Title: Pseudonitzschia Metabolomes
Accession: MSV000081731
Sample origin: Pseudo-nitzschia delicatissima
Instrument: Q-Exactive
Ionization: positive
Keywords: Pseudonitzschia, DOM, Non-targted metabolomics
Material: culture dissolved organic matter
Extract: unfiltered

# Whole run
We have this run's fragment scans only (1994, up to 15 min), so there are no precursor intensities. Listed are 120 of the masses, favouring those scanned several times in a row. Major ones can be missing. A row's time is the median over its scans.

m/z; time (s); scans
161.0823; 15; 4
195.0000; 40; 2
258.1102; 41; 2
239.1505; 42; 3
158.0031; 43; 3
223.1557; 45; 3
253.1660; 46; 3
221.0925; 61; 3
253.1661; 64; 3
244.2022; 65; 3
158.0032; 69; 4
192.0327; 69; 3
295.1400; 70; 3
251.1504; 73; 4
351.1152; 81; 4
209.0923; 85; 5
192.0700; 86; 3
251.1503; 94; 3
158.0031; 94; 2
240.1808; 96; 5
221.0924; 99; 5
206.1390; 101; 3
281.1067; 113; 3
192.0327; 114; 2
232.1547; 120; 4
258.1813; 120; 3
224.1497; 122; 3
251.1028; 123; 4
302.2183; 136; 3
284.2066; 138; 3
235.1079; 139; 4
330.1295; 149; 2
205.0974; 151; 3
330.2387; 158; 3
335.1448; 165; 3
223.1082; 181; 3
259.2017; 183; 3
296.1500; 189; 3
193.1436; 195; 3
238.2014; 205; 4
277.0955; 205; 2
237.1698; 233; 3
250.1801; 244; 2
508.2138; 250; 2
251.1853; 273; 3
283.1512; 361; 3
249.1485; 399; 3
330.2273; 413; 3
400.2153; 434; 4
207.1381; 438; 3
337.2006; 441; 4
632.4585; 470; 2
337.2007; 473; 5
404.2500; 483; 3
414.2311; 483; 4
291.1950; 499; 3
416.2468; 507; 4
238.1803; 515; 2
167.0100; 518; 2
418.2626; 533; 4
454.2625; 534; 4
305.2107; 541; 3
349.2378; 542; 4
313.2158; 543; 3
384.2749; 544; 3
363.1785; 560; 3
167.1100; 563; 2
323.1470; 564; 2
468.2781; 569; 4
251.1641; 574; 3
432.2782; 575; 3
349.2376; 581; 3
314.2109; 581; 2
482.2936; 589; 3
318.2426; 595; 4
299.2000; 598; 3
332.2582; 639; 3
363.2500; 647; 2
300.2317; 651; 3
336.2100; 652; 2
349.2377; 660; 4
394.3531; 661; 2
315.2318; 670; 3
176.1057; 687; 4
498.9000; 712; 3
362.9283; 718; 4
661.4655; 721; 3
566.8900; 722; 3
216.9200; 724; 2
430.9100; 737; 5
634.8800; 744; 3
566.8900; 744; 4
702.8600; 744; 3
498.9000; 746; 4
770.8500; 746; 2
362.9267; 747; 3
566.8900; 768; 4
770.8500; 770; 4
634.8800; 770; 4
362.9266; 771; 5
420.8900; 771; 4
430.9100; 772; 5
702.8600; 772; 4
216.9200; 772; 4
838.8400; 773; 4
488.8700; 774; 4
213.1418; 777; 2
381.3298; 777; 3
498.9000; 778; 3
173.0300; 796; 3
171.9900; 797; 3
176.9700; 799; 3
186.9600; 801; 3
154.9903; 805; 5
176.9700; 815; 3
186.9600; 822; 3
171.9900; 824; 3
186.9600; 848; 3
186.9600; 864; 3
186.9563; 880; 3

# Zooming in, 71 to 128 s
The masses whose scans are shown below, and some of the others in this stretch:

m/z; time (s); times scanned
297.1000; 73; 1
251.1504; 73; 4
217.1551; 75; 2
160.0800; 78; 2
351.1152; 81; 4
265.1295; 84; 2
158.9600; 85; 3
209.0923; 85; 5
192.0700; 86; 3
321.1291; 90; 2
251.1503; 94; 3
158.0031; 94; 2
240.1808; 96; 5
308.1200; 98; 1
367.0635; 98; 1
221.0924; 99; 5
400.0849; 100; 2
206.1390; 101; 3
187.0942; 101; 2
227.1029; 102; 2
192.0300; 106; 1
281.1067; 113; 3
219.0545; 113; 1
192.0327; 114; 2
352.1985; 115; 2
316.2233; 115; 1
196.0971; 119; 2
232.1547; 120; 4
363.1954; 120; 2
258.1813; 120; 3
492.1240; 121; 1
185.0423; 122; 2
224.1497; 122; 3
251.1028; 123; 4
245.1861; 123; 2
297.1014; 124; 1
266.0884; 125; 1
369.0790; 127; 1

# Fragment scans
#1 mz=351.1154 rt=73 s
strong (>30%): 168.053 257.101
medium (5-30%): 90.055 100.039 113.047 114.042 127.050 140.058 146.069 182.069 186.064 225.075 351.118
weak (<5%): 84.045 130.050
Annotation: By mass alone: 127.050 C5H7N2O2+, 100.039 C4H6NO2+, 90.055 C3H8NO2+. Formula: undetermined. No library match.

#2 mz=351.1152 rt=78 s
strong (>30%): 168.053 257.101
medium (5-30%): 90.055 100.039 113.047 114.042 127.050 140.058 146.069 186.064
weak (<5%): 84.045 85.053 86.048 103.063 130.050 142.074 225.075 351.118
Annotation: By mass alone: 127.050 C5H7N2O2+, 100.039 C4H6NO2+, 90.055 C3H8NO2+. Formula: undetermined. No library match.

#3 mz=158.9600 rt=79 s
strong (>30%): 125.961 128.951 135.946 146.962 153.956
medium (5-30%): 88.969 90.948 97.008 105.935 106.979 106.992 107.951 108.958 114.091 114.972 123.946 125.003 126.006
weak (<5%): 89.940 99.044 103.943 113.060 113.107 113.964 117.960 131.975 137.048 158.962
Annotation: Likely inorganic or metal-containing ion.

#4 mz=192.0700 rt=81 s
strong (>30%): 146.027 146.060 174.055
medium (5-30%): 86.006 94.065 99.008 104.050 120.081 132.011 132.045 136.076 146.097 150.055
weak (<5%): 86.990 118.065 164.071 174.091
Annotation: Ion C7H14NO3S+, likely [M+H]+ of C7H13NO3S; structure open. Some main peaks are unassigned, so the spectrum may be mixed.

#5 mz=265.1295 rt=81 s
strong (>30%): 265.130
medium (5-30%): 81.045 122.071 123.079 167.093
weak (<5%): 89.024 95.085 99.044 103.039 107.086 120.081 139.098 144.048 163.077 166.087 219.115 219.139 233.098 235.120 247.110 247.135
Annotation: The ion is C12H17N4O3+. This scan alone may not settle the call.
Peaks: m/z 81.045 C4H5N2+; m/z 99.044 C5H7O2+; m/z 103.039 C4H7O3+; m/z 107.086 C8H11+; m/z 120.081 C8H10N+; m/z 122.071 C6H8N3+; m/z 123.079 C6H9N3+•; m/z 139.098 C6H11N4+; m/z 167.093 C7H11N4O+; m/z 265.130 C12H17N4O3+ (precursor)

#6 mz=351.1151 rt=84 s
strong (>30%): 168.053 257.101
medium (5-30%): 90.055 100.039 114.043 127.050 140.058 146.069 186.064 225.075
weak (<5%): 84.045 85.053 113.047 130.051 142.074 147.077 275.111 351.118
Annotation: By mass alone: 127.050 C5H7N2O2+, 100.039 C4H6NO2+, 90.055 C3H8NO2+. Formula: undetermined. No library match.

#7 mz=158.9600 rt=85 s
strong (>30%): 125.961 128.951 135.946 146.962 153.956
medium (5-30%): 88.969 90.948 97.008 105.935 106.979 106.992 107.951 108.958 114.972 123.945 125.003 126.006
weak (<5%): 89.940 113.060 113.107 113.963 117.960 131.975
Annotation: Likely inorganic or metal-containing ion.

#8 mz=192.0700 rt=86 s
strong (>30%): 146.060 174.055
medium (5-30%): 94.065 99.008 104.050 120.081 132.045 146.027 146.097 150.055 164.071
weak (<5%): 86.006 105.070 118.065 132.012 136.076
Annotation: Ion C7H14NO3S+, likely [M+H]+ of C7H13NO3S; structure open. Some main peaks are unassigned, so the spectrum may be mixed.

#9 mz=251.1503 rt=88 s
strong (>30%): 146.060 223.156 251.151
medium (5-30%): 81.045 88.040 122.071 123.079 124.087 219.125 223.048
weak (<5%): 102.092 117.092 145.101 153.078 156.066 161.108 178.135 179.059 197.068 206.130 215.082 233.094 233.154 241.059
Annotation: Ion C12H19N4O2+, likely [M+H]+ of C12H18N4O2; structure open.
Peaks: m/z 81.045 C4H5N2+; m/z 88.040 C3H6NO2+; m/z 102.092 C5H12NO+; m/z 122.071 C6H8N3+; m/z 123.079 C6H9N3+•; m/z 124.087 C6H10N3+; m/z 146.060 C9H8NO+; m/z 153.078 C6H9N4O+; m/z 219.125 C11H15N4O+; m/z 223.156 C11H19N4O+; m/z 251.151 C12H19N4O2+ (precursor)
Ranked candidates for C12H18N4O2 [M+H]+: CC(=CCCO)N(C=O)Cc1cnc(C)nc1N 17%; not listed 83%

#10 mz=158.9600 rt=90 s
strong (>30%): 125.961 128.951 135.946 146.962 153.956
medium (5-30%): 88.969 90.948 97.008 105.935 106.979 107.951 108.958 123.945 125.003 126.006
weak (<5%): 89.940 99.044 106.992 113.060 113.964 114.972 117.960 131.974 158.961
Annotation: Likely inorganic or metal-containing ion.

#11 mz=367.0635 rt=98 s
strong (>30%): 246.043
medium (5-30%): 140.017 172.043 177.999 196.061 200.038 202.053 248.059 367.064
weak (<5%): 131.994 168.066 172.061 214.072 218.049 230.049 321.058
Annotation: Ion C12H19N2O7S2+, likely [M+H]+ of C12H18N2O7S2; structure open. Likely class: Carboxylic acids and derivatives.
Peaks: m/z 140.017 C6H6NOS+; m/z 172.043 C7H10NO2S+; m/z 172.061 C7H10NO4+; m/z 177.999 C5H8NO2S2+; m/z 196.061 C9H10NO4+; m/z 200.038 C8H10NO3S+; m/z 202.053 C8H12NO3S+; m/z 218.049 C8H12NO4S+; m/z 246.043 C9H12NO5S+; m/z 248.059 C9H14NO5S+; m/z 367.064 C12H19N2O7S2+ (precursor)

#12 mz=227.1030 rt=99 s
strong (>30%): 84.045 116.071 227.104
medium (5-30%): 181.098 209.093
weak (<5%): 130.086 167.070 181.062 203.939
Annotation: C10H14N2O4, [M+H]+: PyroGlu-Pro or an isomer (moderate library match). O=C1CCC(C(=O)N2CCCC2C(=O)O)N1.
Peaks: m/z 84.045 C4H6NO+; m/z 116.071 C5H10NO2+; m/z 167.070 C9H11O3+; m/z 181.098 C9H13N2O2+; m/z 209.093 C10H13N2O3+; m/z 227.104 C10H15N2O4+ (precursor)

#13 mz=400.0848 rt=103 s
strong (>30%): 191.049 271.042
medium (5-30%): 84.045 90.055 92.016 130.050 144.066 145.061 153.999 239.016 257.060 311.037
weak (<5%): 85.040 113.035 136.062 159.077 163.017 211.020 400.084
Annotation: Mass differences fit C5H7NO3 to 271.042. By mass alone: 145.061 C5H9N2O3+, 144.066 C6H10NO3+, 130.050 C5H8NO3+, 90.055 C3H8NO2+, 84.045 C4H6NO+. Candidate ion formulas, none certain: C12H22N3O8S2+, score 0.38. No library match.

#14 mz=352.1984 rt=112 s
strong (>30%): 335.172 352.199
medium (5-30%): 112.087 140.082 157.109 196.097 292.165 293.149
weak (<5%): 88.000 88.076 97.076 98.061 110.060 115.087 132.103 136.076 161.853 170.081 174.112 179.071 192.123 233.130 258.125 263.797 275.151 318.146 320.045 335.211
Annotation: Ion C16H26N5O4+, likely [M+H]+ of C16H25N5O4; structure open. Likely class: Carboxylic acids and derivatives.
Peaks: m/z 88.076 C4H10NO+; m/z 98.061 C5H8NO+; m/z 110.060 C6H8NO+; m/z 112.087 C5H10N3+; m/z 115.087 C5H11N2O+; m/z 136.076 C8H10NO+; m/z 140.082 C6H10N3O+; m/z 157.109 C6H13N4O+; m/z 170.081 C8H12NO3+; m/z 174.112 C8H16NO3+; m/z 179.071 C10H11O3+; m/z 192.123 C8H18NO4+; m/z 196.097 C10H14NO3+; m/z 258.125 C14H16N3O2+; m/z 275.151 C14H19N4O2+; m/z 292.165 C15H22N3O3+; m/z 335.172 C16H23N4O4+; m/z 352.199 C16H26N5O4+ (precursor)

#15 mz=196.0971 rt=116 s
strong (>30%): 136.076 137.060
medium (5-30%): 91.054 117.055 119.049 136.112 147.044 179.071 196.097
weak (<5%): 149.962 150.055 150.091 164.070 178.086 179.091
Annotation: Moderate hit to Tyrosine methyl ester, COC(=O)C(N)Cc1ccc(O)cc1; C10H13NO3 as [M+H]+. The formula is firmer than the structure.
Peaks: m/z 91.054 C7H7+; m/z 119.049 C8H7O+; m/z 136.076 C8H10NO+; m/z 137.060 C8H9O2+; m/z 147.044 C9H7O2+; m/z 179.071 C10H11O3+; m/z 196.097 C10H14NO3+ (precursor)

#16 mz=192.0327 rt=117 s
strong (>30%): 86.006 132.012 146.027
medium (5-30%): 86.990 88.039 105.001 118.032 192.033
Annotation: Ion C6H10NO4S+, likely [M+H]+ of C6H9NO4S; structure open. Likely class: Carboxylic acids and derivatives.
Peaks: m/z 86.006 C3H4NS+; m/z 86.990 C3H3OS+; m/z 88.039 C3H6NO2+; m/z 105.001 C3H5O2S+; m/z 118.032 C4H8NOS+; m/z 132.012 C4H6NO2S+; m/z 146.027 C5H8NO2S+; m/z 192.033 C6H10NO4S+ (precursor)

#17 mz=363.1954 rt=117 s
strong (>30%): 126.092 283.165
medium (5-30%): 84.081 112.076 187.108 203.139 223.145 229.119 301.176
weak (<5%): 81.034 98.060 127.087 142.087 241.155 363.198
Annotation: By mass alone: 126.092 C7H12NO+, 112.076 C6H10NO+, 84.081 C5H10N+. Often a marker: 84.081 (lysine or pipecolate immonium); isomers are possible. Candidate ion formulas, none certain: C16H31N2O5S+, score 0.36. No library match.

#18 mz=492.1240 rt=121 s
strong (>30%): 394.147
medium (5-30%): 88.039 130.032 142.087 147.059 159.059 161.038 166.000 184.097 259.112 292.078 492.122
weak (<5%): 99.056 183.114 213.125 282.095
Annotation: Mass differences fit H3PO4 to 394.147. By mass alone: 142.087 C7H12NO2+, 88.039 C3H6NO2+. Formula: undetermined. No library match.

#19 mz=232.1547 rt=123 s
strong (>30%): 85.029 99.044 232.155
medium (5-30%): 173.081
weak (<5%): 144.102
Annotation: The ion is C11H22NO4+.
Peaks: m/z 85.029 C4H5O2+; m/z 99.044 C5H7O2+; m/z 173.081 C8H13O4+; m/z 232.155 C11H22NO4+ (precursor)

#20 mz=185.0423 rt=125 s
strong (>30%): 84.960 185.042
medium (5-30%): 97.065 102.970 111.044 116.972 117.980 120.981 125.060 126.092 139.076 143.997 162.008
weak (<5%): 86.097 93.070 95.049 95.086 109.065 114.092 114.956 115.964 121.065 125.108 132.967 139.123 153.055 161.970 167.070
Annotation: Tentative composition C6H10NaO5+. This spectrum alone may not be enough to confirm it.

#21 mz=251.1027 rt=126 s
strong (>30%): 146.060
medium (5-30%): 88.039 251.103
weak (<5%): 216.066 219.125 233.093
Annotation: Ion C12H15N2O4+, likely [M+H]+ of C12H14N2O4; structure open.
Peaks: m/z 88.039 C3H6NO2+; m/z 146.060 C9H8NO+; m/z 233.093 C12H13N2O3+; m/z 251.103 C12H15N2O4+ (precursor)
Ranked candidates for C12H14N2O4 [M+H]+: COC(=O)C(N)CC1(O)C(=O)Nc2ccccc21 (in silico) 10%; not listed 90%

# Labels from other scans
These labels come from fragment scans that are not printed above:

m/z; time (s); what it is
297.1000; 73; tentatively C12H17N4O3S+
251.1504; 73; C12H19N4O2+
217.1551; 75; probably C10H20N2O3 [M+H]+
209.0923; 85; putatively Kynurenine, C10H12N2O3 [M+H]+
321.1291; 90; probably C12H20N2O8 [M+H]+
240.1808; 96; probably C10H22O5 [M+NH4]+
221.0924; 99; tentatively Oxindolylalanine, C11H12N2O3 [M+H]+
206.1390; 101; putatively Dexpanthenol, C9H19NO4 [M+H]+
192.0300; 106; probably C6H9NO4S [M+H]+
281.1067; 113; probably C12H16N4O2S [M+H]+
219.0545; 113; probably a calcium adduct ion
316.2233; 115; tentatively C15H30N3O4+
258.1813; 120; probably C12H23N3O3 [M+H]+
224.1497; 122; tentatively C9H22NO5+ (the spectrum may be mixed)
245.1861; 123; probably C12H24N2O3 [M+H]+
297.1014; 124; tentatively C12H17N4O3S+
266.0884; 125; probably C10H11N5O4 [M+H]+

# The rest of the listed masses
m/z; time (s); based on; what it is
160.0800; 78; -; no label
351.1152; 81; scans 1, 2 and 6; no label
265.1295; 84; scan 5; probably C12H17N4O3+
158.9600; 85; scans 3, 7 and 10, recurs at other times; probably an inorganic or metal-containing ion (perhaps background, or a peak's tail)
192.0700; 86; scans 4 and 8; probably C7H13NO3S [M+H]+ (the spectrum may be mixed)
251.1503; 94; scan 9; probably C12H18N4O2 [M+H]+
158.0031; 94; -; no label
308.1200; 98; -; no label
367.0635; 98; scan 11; probably C12H18N2O7S2 [M+H]+
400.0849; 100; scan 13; no label
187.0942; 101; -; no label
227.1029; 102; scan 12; tentatively PyroGlu-Pro or an isomer, C10H14N2O4 [M+H]+
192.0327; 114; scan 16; probably C6H9NO4S [M+H]+
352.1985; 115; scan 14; probably C16H25N5O4 [M+H]+
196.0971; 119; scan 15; tentatively Tyrosine methyl ester or an isomer, C10H13NO3 [M+H]+
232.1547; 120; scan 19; C11H22NO4+
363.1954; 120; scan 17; no label
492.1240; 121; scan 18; no label
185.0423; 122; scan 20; tentatively C6H10NaO5+
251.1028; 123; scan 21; probably C12H14N2O4 [M+H]+
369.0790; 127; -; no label